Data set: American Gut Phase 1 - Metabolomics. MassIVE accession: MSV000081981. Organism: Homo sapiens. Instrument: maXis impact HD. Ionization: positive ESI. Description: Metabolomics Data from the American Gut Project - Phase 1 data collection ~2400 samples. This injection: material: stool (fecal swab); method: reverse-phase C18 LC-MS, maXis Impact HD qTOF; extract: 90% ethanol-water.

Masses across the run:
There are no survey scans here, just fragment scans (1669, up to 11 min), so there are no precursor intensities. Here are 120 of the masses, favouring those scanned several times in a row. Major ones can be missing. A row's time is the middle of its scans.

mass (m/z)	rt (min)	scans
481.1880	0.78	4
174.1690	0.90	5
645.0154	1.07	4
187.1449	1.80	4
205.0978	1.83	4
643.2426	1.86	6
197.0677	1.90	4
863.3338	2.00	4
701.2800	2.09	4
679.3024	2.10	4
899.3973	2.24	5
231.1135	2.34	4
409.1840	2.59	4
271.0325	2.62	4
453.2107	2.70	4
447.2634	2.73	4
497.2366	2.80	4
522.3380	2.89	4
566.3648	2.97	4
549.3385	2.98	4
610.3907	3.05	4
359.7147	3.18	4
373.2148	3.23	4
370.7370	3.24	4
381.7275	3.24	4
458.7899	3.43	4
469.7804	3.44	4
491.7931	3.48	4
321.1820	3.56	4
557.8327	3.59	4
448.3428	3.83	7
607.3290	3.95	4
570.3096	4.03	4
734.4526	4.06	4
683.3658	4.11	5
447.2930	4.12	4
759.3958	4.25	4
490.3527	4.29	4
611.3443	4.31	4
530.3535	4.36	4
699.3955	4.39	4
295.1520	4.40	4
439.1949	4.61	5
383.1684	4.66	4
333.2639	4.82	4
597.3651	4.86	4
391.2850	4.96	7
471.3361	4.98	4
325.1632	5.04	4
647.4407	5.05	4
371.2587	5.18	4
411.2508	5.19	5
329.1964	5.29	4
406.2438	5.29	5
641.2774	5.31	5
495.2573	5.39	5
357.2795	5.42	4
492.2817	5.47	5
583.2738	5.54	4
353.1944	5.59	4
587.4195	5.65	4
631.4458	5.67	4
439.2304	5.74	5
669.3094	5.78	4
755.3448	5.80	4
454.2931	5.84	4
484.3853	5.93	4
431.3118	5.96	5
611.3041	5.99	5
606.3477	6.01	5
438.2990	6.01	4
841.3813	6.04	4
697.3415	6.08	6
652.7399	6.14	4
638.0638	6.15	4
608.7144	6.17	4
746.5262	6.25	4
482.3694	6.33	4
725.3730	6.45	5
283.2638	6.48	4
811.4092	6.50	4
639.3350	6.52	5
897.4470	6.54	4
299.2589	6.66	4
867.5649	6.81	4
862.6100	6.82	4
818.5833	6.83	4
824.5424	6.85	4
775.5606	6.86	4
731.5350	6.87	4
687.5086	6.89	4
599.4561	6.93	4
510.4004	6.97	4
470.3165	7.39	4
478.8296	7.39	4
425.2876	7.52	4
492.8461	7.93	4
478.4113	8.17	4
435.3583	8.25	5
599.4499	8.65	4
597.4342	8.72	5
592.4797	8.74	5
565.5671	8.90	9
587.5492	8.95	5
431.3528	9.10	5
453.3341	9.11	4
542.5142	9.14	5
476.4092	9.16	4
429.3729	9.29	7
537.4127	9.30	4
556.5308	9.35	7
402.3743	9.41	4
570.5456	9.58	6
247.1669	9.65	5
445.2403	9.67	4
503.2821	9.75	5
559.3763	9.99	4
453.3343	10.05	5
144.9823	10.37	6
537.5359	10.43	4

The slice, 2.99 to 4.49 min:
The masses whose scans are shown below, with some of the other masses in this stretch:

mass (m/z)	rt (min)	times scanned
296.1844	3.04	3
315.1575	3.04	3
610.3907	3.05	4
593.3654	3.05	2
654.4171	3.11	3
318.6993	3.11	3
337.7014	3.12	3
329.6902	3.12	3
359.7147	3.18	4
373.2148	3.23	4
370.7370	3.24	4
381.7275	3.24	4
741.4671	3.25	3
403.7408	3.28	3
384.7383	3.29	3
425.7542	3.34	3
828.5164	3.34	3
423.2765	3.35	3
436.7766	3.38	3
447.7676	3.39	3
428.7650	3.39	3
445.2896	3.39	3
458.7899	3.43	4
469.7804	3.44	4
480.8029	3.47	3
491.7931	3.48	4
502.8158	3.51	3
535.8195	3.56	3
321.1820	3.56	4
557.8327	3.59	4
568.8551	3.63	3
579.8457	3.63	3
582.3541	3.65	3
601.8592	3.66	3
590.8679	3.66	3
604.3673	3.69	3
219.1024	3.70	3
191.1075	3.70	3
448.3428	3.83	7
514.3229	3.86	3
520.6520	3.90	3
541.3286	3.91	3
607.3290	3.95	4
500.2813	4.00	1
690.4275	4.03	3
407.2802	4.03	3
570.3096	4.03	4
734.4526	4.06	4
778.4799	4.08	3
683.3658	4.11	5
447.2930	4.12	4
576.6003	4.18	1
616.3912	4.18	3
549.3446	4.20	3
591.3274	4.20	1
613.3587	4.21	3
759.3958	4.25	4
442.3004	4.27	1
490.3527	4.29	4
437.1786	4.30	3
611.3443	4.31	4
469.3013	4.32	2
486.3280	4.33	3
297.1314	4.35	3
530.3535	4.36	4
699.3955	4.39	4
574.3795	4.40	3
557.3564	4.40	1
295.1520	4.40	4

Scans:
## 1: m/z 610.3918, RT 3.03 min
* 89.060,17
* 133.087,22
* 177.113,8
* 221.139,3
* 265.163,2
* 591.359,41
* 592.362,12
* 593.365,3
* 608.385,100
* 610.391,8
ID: Low-mass fragments fit 89.060 C4H9O2+. Commonly read as 89.060 (polyethylene glycol unit), though other structures fit.

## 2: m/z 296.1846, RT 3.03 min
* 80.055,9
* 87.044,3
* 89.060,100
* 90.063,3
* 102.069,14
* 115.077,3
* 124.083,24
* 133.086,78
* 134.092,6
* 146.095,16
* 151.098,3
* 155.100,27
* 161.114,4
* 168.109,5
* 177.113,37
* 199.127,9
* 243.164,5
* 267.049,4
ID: Low-mass fragments fit 89.060 C4H9O2+. Commonly read as 89.060 (polyethylene glycol unit), though other structures fit.

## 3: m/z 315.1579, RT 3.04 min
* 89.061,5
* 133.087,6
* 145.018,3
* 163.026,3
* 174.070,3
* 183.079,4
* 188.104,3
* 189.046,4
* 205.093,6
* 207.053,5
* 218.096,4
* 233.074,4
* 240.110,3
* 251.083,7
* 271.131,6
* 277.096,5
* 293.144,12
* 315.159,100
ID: Best ion formula, uncertain: C19H23O4+. A better scan would help confirm this.

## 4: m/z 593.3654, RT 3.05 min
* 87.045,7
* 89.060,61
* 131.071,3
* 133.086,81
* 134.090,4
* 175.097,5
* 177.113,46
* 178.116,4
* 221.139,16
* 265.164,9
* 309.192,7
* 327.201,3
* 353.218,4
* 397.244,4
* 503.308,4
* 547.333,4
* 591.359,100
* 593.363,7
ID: Low-mass fragments fit 89.060 C4H9O2+, 87.045 C4H7O2+. Commonly read as 89.060 (polyethylene glycol unit), though other structures fit.

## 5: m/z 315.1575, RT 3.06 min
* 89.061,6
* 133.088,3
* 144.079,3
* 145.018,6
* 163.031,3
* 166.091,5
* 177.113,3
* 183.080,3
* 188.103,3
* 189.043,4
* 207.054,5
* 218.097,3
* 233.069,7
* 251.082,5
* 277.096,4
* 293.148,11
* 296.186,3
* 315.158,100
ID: Best ion formula, uncertain: C19H23O4+. A better scan would help confirm this.

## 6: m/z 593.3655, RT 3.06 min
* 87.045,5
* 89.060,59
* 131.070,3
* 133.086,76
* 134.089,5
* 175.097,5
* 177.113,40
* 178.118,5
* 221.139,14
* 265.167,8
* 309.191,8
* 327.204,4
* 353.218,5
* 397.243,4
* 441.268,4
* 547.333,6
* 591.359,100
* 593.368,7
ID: Low-mass fragments fit 89.060 C4H9O2+. Commonly read as 89.060 (polyethylene glycol unit), though other structures fit.

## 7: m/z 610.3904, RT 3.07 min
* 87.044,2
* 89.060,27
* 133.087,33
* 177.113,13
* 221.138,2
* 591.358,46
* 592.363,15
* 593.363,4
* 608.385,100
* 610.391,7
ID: Low-mass fragments fit 89.060 C4H9O2+. Commonly read as 89.060 (polyethylene glycol unit), though other structures fit.

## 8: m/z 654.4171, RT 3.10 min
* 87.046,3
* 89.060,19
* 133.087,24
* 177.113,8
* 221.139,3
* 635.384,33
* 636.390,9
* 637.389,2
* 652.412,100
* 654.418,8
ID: [M+NH4]+ of C28H58O15; best candidate, uncertain: HO-PEG14-OH, OCCOCCOCCOCCOCCOCCOCCOCCOCCOCCOCCOCCOCCOCCO. The selected precursor is its M+2 isotope peak.

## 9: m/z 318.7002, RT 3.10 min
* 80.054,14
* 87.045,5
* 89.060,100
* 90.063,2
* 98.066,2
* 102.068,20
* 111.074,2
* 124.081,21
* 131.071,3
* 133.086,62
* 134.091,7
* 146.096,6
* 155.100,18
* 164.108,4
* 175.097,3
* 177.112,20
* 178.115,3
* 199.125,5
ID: Low-mass fragments fit 89.060 C4H9O2+, 87.045 C4H7O2+. Commonly read as 89.060 (polyethylene glycol unit), though other structures fit.

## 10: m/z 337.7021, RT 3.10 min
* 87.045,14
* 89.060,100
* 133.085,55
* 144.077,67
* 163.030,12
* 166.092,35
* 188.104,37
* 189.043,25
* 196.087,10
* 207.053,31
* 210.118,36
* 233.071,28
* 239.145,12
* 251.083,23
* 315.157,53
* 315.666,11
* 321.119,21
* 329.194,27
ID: Low-mass fragments fit 89.060 C4H9O2+, 87.045 C4H7O2+. Commonly read as 89.060 (polyethylene glycol unit), though other structures fit.

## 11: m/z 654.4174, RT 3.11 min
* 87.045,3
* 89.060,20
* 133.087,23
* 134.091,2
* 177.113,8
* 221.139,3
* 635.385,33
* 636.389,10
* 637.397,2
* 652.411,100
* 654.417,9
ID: [M+NH4]+ of C28H58O15; best candidate, uncertain: HO-PEG14-OH, OCCOCCOCCOCCOCCOCCOCCOCCOCCOCCOCCOCCOCCOCCO. The selected precursor is its M+2 isotope peak.

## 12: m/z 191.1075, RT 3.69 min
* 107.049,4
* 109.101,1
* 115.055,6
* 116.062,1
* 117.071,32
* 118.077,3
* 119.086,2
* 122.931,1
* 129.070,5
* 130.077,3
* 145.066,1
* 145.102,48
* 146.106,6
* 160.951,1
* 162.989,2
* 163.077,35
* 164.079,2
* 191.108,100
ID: Ion formula C12H15O2+; adduct and structure open. May be an in-source fragment.

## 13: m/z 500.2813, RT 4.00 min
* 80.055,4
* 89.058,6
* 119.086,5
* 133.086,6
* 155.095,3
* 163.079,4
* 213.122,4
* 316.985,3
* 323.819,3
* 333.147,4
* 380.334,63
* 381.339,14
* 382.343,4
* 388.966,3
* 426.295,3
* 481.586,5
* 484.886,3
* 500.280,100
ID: Best ion formula, uncertain: C27H43NNaO4S+. This ion alone may not settle the call.

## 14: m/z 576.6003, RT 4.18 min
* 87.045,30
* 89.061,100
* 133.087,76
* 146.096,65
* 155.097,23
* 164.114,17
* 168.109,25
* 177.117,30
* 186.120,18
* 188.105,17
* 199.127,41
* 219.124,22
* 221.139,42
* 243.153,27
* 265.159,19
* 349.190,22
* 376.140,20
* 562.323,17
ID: Low-mass fragments fit 146.096 C10H12N+, 87.045 C4H7O2+.

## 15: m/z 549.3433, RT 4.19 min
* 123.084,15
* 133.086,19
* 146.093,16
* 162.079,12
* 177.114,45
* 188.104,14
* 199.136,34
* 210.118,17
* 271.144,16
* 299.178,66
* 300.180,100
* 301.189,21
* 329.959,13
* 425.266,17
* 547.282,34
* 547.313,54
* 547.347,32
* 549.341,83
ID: Unassigned.

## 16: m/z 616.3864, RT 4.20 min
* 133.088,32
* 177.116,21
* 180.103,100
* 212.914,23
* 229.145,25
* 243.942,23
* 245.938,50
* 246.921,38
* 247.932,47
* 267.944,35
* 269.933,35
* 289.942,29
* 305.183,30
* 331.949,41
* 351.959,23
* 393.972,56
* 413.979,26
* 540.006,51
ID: Best ion formula, uncertain: C28H58NO13+. A better scan would help confirm this. Much of the strong signal is not assigned to this ion.

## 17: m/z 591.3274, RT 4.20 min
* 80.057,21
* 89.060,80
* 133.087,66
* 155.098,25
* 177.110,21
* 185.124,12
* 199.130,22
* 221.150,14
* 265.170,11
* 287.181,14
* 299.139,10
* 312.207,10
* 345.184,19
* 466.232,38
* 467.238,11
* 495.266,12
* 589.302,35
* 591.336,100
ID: Low-mass fragments fit 89.060 C4H9O2+. Commonly read as 89.060 (polyethylene glycol unit), though other structures fit.

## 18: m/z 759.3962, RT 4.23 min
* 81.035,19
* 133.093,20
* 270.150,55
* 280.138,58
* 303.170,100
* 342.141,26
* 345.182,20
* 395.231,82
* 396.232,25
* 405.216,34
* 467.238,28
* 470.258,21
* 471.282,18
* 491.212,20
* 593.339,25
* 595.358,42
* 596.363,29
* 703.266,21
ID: Formula only (level 4): C41H49F3N8O3, [M+H]+.
Peaks: 81.035 C2H6FO2+

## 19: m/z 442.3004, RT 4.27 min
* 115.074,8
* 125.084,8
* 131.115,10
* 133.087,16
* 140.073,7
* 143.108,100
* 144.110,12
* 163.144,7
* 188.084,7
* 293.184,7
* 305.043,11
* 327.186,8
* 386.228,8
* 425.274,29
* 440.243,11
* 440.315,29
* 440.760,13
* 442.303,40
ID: Ion formula C20H44NO9+; adduct and structure open. A better scan would help confirm this.

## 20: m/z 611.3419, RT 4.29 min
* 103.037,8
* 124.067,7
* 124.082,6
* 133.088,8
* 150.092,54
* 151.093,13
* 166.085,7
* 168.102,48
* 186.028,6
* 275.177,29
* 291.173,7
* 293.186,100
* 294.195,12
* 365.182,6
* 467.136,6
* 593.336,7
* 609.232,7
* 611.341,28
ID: Best ion formula, uncertain: C33H47N4O7+. A better scan would help confirm this.
Peaks: 150.092 C9H12NO+; 166.085 C9H12NO2+; 168.102 C9H14NO2+; 291.173 C21H23O+; 293.186 C16H25N2O3+; 294.195 C19H24N3+; 365.182 C17H25N4O5+; 611.341 precursor

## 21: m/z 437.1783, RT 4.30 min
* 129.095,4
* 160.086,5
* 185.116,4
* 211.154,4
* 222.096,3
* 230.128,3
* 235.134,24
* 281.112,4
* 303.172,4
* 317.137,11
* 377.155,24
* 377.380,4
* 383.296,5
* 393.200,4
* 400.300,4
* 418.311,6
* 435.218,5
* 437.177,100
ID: Best ion formula, uncertain: C20H30NaO9+.

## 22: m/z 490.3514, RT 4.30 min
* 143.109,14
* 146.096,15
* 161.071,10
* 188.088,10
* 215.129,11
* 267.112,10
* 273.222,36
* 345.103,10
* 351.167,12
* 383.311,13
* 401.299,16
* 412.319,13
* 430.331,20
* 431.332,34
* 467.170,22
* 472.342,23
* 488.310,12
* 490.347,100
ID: Neutral losses: H2O to 472.342, C2H4O2 to 430.331. Low-mass fragments fit 146.096 C10H12N+.

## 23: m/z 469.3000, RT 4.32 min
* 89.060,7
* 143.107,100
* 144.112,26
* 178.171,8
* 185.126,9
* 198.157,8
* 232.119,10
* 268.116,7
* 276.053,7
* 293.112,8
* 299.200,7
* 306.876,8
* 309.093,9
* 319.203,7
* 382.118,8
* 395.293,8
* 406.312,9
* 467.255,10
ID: Best ion formula, uncertain: C22H45O10+. A better scan would help confirm this.
Peaks: 89.060 C4H9O2+; 143.107 C8H15O2+

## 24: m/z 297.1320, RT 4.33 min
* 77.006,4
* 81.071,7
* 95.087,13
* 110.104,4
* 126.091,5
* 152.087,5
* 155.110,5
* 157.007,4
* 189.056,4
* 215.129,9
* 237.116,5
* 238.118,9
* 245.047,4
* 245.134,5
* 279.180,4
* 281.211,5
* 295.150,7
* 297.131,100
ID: Ion formula C13H22NaO6+; adduct and structure open. A better scan would help confirm this.

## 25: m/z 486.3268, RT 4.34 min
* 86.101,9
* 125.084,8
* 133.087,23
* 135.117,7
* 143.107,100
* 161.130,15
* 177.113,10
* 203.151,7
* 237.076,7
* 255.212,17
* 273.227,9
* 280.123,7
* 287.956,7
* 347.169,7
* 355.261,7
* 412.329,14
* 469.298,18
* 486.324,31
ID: Ion C22H48NO10+, likely [M+NH4]+ of C22H44O10; structure open. A better scan would help confirm this.
Ranked candidates for C22H44O10 [M+NH4]+: CCCCCC(=O)OCCOCCOCCOCCOCCOCCOCCOCCO (0.37); none of these (0.63)
Peaks: 135.117 C10H15+; 143.107 C8H15O2+; 177.113 C8H17O4+; 237.076 C12H13O5+; 255.212 C19H27+; 469.298 C22H45O10+ (NH3 lost); 486.324 precursor

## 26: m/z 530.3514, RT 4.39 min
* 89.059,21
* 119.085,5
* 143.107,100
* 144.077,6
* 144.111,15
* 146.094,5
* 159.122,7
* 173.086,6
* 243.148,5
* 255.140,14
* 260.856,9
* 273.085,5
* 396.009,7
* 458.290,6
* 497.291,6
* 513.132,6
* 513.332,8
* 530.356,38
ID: [M+NH4]+ of C24H48O11; best candidate, uncertain: CCCCCC(=O)OCCOCCOCCOCCOCCOCCOCCOCCOCCO. A better scan would help confirm this.
Ranked candidates for C24H48O11 [M+NH4]+: CCCCCC(=O)OCCOCCOCCOCCOCCOCCOCCOCCOCCO (0.66); none of these (0.34)
Peaks: 89.059 C4H9O2+; 119.085 C9H11+; 143.107 C8H15O2+; 530.356 precursor

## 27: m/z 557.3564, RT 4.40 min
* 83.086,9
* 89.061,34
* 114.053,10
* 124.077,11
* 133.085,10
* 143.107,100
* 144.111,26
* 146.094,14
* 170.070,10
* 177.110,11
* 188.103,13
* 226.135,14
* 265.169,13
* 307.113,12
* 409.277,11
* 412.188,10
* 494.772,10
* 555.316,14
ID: Ion formula C26H53O12+; adduct and structure open. A better scan would help confirm this.

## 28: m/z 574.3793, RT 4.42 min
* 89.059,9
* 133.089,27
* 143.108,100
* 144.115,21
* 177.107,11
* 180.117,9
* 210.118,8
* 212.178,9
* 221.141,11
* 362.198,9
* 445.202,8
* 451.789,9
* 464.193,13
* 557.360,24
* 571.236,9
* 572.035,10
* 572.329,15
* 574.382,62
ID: Best ion formula, uncertain: C26H56NO12+.

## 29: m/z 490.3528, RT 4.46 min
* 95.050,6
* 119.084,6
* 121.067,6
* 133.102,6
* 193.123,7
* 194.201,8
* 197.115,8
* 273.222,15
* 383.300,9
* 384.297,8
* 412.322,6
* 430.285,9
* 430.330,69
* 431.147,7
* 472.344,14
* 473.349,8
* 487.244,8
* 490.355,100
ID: Ion formula C29H48NO5+; adduct and structure open. Likely class: Steroids and steroid derivatives.
Peaks: 95.050 C6H7O+; 119.084 C9H11+; 273.222 C19H29O+; 412.322 C27H42NO2+ (C2H6O3 lost); 430.330 C27H44NO3+ (C2H4O2 lost); 472.344 C29H46NO4+ (H2O lost); 473.349 C29H47NO4+•; 490.355 precursor

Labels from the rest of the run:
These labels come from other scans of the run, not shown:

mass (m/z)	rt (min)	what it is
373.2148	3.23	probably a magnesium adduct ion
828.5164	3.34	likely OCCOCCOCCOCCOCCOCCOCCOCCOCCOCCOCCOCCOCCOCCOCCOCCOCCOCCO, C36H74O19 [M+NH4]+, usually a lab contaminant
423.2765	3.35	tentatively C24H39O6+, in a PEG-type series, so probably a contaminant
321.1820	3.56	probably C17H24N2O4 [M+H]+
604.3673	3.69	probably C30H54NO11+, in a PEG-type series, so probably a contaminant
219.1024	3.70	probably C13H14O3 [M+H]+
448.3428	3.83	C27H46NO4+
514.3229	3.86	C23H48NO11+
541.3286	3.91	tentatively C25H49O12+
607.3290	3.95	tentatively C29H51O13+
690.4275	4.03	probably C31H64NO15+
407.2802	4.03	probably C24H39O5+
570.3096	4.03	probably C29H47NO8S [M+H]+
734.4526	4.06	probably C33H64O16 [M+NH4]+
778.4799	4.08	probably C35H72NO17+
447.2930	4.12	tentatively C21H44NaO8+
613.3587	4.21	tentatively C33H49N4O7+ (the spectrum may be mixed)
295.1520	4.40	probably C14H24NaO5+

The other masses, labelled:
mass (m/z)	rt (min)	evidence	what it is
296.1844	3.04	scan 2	no label
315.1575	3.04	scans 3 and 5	tentatively C19H23O4+
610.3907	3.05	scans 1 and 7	no label
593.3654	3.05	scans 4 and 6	no label
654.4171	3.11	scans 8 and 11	perhaps an isotope peak of C28H62NO15+
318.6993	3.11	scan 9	no label
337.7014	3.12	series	likely an ethoxylated polymer, one of a series 44.026 Da apart in neutral mass
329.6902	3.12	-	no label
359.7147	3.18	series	likely an ethoxylated polymer, one of a series 44.026 Da apart in neutral mass
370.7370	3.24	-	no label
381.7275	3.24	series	likely an ethoxylated polymer, one of a series 44.026 Da apart in neutral mass
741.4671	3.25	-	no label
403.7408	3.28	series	likely an ethoxylated polymer, one of a series 44.026 Da apart in neutral mass
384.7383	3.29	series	likely an ethoxylated polymer, one of a series 44.026 Da apart in neutral mass
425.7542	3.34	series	likely an ethoxylated polymer, one of a series 44.026 Da apart in neutral mass
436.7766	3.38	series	likely an ethoxylated polymer, one of a series 44.026 Da apart in neutral mass
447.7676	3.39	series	likely an ethoxylated polymer, one of a series 44.026 Da apart in neutral mass
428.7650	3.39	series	likely an ethoxylated polymer, one of a series 44.026 Da apart in neutral mass
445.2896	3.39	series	likely an ethoxylated polymer, one of a series 44.026 Da apart in neutral mass
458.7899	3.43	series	likely an ethoxylated polymer, one of a series 44.026 Da apart in neutral mass
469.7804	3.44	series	likely an ethoxylated polymer, one of a series 44.026 Da apart in neutral mass
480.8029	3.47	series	likely an ethoxylated polymer, one of a series 44.026 Da apart in neutral mass
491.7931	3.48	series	likely an ethoxylated polymer, one of a series 44.026 Da apart in neutral mass
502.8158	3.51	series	likely an ethoxylated polymer, one of a series 44.026 Da apart in neutral mass
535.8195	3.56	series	likely an ethoxylated polymer, one of a series 44.026 Da apart in neutral mass
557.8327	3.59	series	likely an ethoxylated polymer, one of a series 44.026 Da apart in neutral mass
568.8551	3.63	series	likely an ethoxylated polymer, one of a series 44.026 Da apart in neutral mass
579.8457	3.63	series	likely an ethoxylated polymer, one of a series 44.026 Da apart in neutral mass
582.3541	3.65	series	likely an ethoxylated polymer, one of a series 44.026 Da apart in neutral mass
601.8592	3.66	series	likely an ethoxylated polymer, one of a series 44.026 Da apart in neutral mass
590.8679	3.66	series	likely an ethoxylated polymer, one of a series 44.026 Da apart in neutral mass
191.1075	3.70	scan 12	probably C12H15O2+
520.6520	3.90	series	likely an ethoxylated polymer, one of a series 44.026 Da apart in neutral mass
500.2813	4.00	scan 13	tentatively C27H43NNaO4S+
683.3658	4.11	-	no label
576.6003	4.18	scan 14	no label
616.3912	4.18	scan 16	tentatively C28H58NO13+ (the spectrum may be mixed)
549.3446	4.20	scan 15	no label
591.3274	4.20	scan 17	no label
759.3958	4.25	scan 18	probably C41H49F3N8O3 [M+H]+
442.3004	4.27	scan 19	probably C20H44NO9+
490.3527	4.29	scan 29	C29H48NO5+
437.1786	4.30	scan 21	tentatively C20H30NaO9+
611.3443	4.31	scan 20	tentatively C33H47N4O7+
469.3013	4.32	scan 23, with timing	probably [M+H]+ of the molecule that gives 486.3280 (C22H44O10)
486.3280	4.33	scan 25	probably C22H44O10 [M+NH4]+
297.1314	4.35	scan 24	probably C13H22NaO6+
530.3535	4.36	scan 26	tentatively CCCCCC(=O)OCCOCCOCCOCCOCCOCCOCCOCCOCCO, C24H48O11 [M+NH4]+, usually a lab contaminant
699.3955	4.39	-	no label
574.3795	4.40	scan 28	tentatively C26H56NO12+
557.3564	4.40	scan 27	probably C26H53O12+

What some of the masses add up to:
- At 4.33 min, 2 masses probably come from one molecule, C22H44O10: 486.3280 [M+NH4]+ and 469.3013 [M+H]+.